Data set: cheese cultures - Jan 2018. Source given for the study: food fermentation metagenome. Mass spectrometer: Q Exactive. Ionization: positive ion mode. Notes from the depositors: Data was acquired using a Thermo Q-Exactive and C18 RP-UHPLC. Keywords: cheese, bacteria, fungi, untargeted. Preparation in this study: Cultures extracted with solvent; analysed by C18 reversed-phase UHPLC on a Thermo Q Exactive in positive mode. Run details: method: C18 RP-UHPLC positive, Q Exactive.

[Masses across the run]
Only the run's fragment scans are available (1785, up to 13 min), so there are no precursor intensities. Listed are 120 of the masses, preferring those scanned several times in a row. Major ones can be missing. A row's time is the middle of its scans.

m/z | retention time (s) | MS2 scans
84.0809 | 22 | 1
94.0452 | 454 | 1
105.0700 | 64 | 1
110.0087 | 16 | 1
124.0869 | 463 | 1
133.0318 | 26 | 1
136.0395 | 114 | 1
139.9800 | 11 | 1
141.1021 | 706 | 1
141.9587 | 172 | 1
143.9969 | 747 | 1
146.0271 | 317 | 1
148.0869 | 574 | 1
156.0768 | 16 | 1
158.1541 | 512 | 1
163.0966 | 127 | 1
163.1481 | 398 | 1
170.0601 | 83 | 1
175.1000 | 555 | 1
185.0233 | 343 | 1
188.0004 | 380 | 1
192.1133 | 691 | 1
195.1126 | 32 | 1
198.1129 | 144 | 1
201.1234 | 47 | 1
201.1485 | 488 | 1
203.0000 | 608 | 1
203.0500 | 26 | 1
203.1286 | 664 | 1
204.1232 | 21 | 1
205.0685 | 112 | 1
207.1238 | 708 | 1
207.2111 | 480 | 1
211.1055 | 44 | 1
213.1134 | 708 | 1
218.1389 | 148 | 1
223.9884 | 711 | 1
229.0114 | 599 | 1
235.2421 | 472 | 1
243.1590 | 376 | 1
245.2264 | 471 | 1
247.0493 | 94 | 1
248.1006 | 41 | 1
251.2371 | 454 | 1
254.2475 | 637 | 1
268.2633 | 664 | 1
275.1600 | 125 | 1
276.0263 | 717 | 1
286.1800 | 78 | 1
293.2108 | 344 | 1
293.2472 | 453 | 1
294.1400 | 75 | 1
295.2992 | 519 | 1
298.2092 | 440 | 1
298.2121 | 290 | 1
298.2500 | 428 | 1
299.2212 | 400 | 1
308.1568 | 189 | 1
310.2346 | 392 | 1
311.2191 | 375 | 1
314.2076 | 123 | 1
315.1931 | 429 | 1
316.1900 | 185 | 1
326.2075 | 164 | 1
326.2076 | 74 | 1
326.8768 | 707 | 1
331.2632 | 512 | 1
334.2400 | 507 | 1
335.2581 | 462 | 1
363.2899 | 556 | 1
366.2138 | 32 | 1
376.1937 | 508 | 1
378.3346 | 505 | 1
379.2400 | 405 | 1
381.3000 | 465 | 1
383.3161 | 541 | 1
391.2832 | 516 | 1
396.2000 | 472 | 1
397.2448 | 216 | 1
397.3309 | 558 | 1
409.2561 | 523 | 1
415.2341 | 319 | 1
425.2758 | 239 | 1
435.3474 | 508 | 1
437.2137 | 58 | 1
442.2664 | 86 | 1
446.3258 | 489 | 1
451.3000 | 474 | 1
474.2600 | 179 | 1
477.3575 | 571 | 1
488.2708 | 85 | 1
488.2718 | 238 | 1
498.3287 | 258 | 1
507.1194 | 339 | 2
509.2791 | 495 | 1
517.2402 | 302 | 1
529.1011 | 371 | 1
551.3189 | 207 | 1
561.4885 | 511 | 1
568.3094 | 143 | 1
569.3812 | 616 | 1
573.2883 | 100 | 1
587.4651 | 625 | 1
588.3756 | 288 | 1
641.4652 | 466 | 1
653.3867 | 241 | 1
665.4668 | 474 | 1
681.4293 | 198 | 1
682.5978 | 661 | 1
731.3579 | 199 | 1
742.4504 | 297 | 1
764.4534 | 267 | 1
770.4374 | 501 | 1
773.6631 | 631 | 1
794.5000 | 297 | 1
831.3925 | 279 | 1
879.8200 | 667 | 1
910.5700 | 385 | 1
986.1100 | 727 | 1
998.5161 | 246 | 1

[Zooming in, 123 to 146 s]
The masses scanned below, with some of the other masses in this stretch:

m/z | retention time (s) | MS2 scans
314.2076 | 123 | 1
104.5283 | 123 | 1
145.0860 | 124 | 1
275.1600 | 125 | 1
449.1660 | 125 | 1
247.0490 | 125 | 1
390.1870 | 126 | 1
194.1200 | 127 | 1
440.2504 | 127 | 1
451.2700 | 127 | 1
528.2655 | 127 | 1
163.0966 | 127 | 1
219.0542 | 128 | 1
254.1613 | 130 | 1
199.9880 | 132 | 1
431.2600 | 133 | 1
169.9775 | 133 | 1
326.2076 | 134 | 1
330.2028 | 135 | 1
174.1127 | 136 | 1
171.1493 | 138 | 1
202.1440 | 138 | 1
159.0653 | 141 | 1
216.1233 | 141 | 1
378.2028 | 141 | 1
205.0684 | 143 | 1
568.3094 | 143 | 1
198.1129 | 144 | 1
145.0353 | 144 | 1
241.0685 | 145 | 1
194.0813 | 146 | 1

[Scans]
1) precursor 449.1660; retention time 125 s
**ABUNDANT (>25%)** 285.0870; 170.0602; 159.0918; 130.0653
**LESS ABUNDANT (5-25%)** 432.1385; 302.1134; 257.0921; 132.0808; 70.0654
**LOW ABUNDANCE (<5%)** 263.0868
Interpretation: [M+H]+ of C20H24N4O8; a weak lead is NC(Cc1c[nH]c2ccccc12)C(=O)NC(CC(=O)O)C(=O)NC(CCC(=O)O)C(=O)O or something close to it. Confidence 0.53.
Fragment ions: m/z 70.0654 C4H8N+ | m/z 130.0653 C9H8N+ | m/z 132.0808 C9H10N+ | m/z 159.0918 C10H11N2+ | m/z 170.0602 C11H8NO+ | m/z 257.0921 C14H13N2O3+ | m/z 263.0868 C9H15N2O7+ | m/z 285.0870 C15H13N2O4+ | m/z 302.1134 C15H16N3O4+ | m/z 432.1385 C20H22N3O8+ (NH3 lost)

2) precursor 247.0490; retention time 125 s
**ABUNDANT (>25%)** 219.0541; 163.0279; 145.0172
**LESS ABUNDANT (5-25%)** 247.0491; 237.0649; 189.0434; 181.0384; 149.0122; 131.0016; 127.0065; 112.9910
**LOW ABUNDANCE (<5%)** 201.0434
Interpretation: Likely metal adduct ion. Confidence 0.93.

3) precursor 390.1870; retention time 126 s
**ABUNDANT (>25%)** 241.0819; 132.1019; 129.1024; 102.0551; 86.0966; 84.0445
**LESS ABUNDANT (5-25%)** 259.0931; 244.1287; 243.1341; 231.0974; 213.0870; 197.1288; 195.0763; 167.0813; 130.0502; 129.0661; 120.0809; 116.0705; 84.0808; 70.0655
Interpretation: [M+H]+ of C16H27N3O8; a weak lead is Glu-Glu-Leu, CC(C)CC(NC(=O)C(CCC(=O)O)NC(=O)C(N)CCC(=O)O)C(=O)O or something close to it. Confidence 0.52. Class: Polypeptides.
Fragment ions: m/z 70.0655 C4H8N+ | m/z 84.0445 C4H6NO+ | m/z 84.0808 C5H10N+ | m/z 86.0966 C5H12N+ | m/z 102.0551 C4H8NO2+ | m/z 116.0705 C5H10NO2+ | m/z 120.0809 C8H10N+ | m/z 129.0661 C5H9N2O2+ | m/z 129.1024 C6H13N2O+ | m/z 130.0502 C5H8NO3+ | m/z 132.1019 C6H14NO2+ | m/z 167.0813 C8H11N2O2+ | m/z 195.0763 C9H11N2O3+ | m/z 197.1288 C10H17N2O2+ | m/z 213.0870 C9H13N2O4+ | m/z 231.0974 C9H15N2O5+ | m/z 241.0819 C10H13N2O5+ | m/z 243.1341 C11H19N2O4+ | m/z 244.1287 C10H18N3O4+ | m/z 259.0931 C10H15N2O6+
Possible structures for C16H27N3O8 [M+H]+ (probability): Glu-Glu-Leu, CC(C)CC(NC(=O)C(CCC(=O)O)NC(=O)C(N)CCC(=O)O)C(=O)O: 0.30 | Glu-Glu-Ile, CCC(C)C(NC(=O)C(CCC(=O)O)NC(=O)C(N)CCC(=O)O)C(=O)O: 0.05 | not listed: 0.65

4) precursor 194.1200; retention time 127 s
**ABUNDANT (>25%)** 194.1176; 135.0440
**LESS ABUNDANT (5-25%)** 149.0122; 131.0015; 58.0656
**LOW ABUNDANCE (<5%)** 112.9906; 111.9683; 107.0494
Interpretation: Likely formula C11H15NO2 ([M+H]+, ion C11H16NO2+). Confidence 0.84.
Fragment ions: m/z 58.0656 C3H8N+ | m/z 107.0494 C7H7O+ (C4H9NO lost) | m/z 135.0440 C8H7O2+ (C3H9N lost) | m/z 194.1176 precursor
Possible structures for C11H15NO2 [M+H]+ (probability): Butyl 4-aminobenzoate, CCCCOC(=O)c1ccc(N)cc1: 0.25 | pentyl pyridine-4-carboxylate, CCCCCOC(=O)c1ccncc1: 0.04 | not listed: 0.71

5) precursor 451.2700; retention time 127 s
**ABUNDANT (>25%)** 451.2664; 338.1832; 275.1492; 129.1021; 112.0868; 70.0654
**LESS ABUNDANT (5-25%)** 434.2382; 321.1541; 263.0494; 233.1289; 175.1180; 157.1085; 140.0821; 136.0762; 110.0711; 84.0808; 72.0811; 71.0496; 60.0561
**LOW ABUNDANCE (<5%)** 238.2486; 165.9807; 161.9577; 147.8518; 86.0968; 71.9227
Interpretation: Small ions: 157.1085 C6H13N4O+, 140.0821 C6H10N3O+, 136.0762 C8H10NO+, 129.1021 C6H13N2O+, 112.0868 C5H10N3+, 110.0711 C5H8N3+, 86.0968 C5H12N+, 84.0808 C5H10N+, 72.0811 C4H10N+, 71.0496 C4H7O+, 70.0654 C4H8N+. Commonly read as 136.0762 (tyrosine immonium), 70.0654 (proline immonium), though other structures fit.

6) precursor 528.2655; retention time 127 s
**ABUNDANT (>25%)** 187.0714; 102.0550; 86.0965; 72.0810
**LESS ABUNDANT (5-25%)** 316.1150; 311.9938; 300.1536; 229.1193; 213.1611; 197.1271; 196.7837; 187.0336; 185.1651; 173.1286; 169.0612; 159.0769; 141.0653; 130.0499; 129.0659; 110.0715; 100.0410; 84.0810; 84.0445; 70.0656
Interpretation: Small ions: 173.1286 C8H17N2O2+, 169.0612 C7H9N2O3+, 159.0769 C6H11N2O3+, 141.0653 C6H9N2O2+, 130.0499 C5H8NO3+, 129.0659 C5H9N2O2+, 110.0715 C5H8N3+, 102.0550 C4H8NO2+, 86.0965 C5H12N+, 84.0810 C5H10N+, 84.0445 C4H6NO+, 72.0810 C4H10N+, 70.0656 C4H8N+. Commonly read as 86.0965 (leucine or isoleucine immonium), though other structures fit.

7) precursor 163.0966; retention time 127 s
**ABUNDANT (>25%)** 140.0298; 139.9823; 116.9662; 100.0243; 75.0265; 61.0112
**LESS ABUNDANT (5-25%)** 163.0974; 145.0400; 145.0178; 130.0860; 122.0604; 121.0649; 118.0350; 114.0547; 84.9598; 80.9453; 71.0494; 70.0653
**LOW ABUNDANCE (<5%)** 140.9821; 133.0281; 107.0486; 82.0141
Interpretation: Best ion formula, uncertain: C7H15O4+. Another ion of the same compound would help confirm this.

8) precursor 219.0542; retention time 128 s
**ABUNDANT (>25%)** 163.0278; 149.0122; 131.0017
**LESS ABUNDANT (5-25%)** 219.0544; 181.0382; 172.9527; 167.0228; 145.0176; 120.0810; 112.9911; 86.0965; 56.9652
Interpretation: Probably not a sample metabolite as such: calcium adduct ion, CaC7H15O5+. Confidence 0.93.

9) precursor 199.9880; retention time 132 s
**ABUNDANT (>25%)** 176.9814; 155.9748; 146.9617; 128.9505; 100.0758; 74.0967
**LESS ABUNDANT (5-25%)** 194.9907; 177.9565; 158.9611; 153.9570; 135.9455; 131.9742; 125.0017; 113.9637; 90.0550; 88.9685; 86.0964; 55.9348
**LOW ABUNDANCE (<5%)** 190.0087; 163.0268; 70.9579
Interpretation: Likely inorganic or metal-containing ion. Confidence 0.80.

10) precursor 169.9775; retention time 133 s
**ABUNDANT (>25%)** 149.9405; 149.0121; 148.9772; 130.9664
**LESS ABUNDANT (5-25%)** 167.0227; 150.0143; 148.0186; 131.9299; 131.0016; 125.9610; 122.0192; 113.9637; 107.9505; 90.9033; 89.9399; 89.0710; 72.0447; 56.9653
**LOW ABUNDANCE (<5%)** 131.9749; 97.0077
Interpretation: Likely inorganic or metal-containing ion. Confidence 0.80.

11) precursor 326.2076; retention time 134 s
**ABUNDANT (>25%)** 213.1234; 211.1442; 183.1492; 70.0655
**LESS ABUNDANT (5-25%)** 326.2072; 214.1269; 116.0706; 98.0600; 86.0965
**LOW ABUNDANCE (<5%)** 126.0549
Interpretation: [M+H]+ of C16H27N3O4; a weak lead is Ile-Pro-Pro, CCC(C)C(N)C(=O)N1CCCC1C(=O)N1CCCC1C(=O)O or something close to it. Confidence 0.57. Class: Polypeptides.
Fragment ions: m/z 70.0655 C4H8N+ | m/z 86.0965 C5H12N+ | m/z 98.0600 C5H8NO+ | m/z 116.0706 C5H10NO2+ | m/z 126.0549 C6H8NO2+ | m/z 183.1492 C10H19N2O+ | m/z 211.1442 C11H19N2O2+ | m/z 213.1234 C10H17N2O3+ | m/z 326.2072 precursor

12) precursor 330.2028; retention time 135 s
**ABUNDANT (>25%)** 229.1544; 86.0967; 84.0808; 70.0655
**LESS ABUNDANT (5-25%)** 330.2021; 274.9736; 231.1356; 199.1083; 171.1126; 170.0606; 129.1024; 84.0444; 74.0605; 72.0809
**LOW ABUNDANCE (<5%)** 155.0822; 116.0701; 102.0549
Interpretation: Likely formula C15H27N3O5 ([M+H]+, ion C15H28N3O5+). Confidence 0.98.
Fragment ions: m/z 70.0655 C4H8N+ | m/z 72.0809 C4H10N+ | m/z 74.0605 C3H8NO+ | m/z 84.0444 C4H6NO+ | m/z 84.0808 C5H10N+ | m/z 86.0967 C5H12N+ | m/z 102.0549 C4H8NO2+ | m/z 116.0701 C5H10NO2+ | m/z 129.1024 C6H13N2O+ | m/z 155.0822 C7H11N2O2+ | m/z 170.0606 C11H8NO+ | m/z 171.1126 C8H15N2O2+ | m/z 199.1083 C9H15N2O3+ | m/z 229.1544 C11H21N2O3+ | m/z 330.2021 precursor
Possible structures for C15H27N3O5 [M+H]+ (probability): Thr-Pro-Ile, CCC(C)C(NC(=O)C1CCCN1C(=O)C(N)C(C)O)C(=O)O: 0.27 | Thr-Pro-Leu, CC(C)CC(NC(=O)C1CCCN1C(=O)C(N)C(C)O)C(=O)O: 0.15 | not listed: 0.58

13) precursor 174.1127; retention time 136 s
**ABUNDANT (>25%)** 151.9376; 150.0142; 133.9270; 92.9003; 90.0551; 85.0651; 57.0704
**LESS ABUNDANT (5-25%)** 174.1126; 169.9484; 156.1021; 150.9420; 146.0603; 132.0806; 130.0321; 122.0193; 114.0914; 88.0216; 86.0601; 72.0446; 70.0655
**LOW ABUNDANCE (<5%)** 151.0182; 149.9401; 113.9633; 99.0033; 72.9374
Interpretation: Likely formula C8H15NO3 ([M+H]+, ion C8H16NO3+).

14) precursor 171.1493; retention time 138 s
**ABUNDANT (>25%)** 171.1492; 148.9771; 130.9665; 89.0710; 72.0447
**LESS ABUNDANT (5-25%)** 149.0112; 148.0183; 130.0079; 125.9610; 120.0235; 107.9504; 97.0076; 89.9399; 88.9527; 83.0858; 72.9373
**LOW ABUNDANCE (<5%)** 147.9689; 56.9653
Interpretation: Best ion formula, uncertain: C9H19N2O+. Much of the strong signal is not assigned to this ion.

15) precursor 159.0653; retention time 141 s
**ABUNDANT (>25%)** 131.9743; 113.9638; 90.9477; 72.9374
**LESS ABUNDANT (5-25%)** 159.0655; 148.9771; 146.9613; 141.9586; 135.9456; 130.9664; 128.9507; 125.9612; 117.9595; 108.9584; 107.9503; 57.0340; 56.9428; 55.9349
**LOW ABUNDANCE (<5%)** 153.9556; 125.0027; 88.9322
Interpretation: Best ion formula, uncertain: C7H11O4+. This spectrum alone may not be enough to confirm it. Much of the strong signal is not assigned to this ion.

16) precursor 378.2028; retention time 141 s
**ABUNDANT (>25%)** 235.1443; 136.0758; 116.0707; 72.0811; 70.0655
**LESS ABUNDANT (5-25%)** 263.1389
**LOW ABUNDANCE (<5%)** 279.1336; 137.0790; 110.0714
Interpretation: Likely formula C19H27N3O5 ([M+H]+, ion C19H28N3O5+). Confidence 1.00.
Fragment ions: m/z 70.0655 C4H8N+ | m/z 72.0811 C4H10N+ | m/z 110.0714 C5H8N3+ | m/z 116.0707 C5H10NO2+ | m/z 136.0758 C8H10NO+ | m/z 235.1443 C13H19N2O2+ | m/z 263.1389 C14H19N2O3+ | m/z 279.1336 C14H19N2O4+ (C5H9NO lost)
Possible structures for C19H27N3O5 [M+H]+ (probability): Val-Tyr-Pro, CC(C)C(N)C(=O)NC(Cc1ccc(O)cc1)C(=O)N1CCCC1C(=O)O: 0.27 | Tyr-Val-Pro, CC(C)C(NC(=O)C(N)Cc1ccc(O)cc1)C(=O)N1CCCC1C(=O)O: 0.20 | not listed: 0.53

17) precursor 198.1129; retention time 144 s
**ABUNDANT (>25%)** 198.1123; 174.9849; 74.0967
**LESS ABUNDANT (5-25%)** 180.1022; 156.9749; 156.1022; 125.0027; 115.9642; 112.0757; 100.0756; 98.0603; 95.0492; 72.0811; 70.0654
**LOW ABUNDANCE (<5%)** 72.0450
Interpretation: Best ion formula, uncertain: C10H16NO3+.

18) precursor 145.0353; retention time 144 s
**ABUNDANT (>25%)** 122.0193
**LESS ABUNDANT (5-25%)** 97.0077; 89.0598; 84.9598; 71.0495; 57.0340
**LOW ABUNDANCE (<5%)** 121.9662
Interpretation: Small ions: 71.0495 C4H7O+.

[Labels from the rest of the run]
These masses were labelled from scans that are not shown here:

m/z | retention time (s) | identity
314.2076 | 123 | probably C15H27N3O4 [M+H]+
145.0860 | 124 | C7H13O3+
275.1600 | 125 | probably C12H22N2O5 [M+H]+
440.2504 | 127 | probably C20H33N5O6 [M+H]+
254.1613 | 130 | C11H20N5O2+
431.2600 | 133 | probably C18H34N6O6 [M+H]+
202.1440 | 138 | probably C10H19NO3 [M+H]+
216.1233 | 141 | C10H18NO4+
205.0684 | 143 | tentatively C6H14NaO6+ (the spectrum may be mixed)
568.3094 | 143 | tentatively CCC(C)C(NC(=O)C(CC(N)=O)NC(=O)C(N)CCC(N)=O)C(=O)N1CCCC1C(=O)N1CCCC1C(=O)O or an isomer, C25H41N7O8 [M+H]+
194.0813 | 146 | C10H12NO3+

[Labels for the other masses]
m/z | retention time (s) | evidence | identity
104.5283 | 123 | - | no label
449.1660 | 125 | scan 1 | tentatively NC(Cc1c[nH]c2ccccc12)C(=O)NC(CC(=O)O)C(=O)NC(CCC(=O)O)C(=O)O or an isomer, C20H24N4O8 [M+H]+
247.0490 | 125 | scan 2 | probably a metal adduct ion
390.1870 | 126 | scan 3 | tentatively Glu-Glu-Leu or an isomer, C16H27N3O8 [M+H]+
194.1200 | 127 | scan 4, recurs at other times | probably C11H15NO2 [M+H]+ (perhaps background, or a peak's tail)
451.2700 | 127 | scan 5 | no label
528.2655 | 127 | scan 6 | no label
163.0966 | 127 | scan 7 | tentatively C7H15O4+
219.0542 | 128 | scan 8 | probably a calcium adduct ion
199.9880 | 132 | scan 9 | probably an inorganic or metal-containing ion
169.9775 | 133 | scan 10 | probably an inorganic or metal-containing ion
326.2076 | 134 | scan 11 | tentatively Ile-Pro-Pro or an isomer, C16H27N3O4 [M+H]+
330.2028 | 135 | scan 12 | probably C15H27N3O5 [M+H]+
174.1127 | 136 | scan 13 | probably C8H15NO3 [M+H]+
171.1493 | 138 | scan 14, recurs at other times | tentatively C9H19N2O+ (the spectrum may be mixed) (perhaps background, or a peak's tail)
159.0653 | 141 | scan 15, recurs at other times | tentatively C7H11O4+ (the spectrum may be mixed) (perhaps background, or a peak's tail)
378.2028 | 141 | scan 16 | probably C19H27N3O5 [M+H]+
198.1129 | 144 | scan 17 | tentatively C10H16NO3+
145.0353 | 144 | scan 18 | no label
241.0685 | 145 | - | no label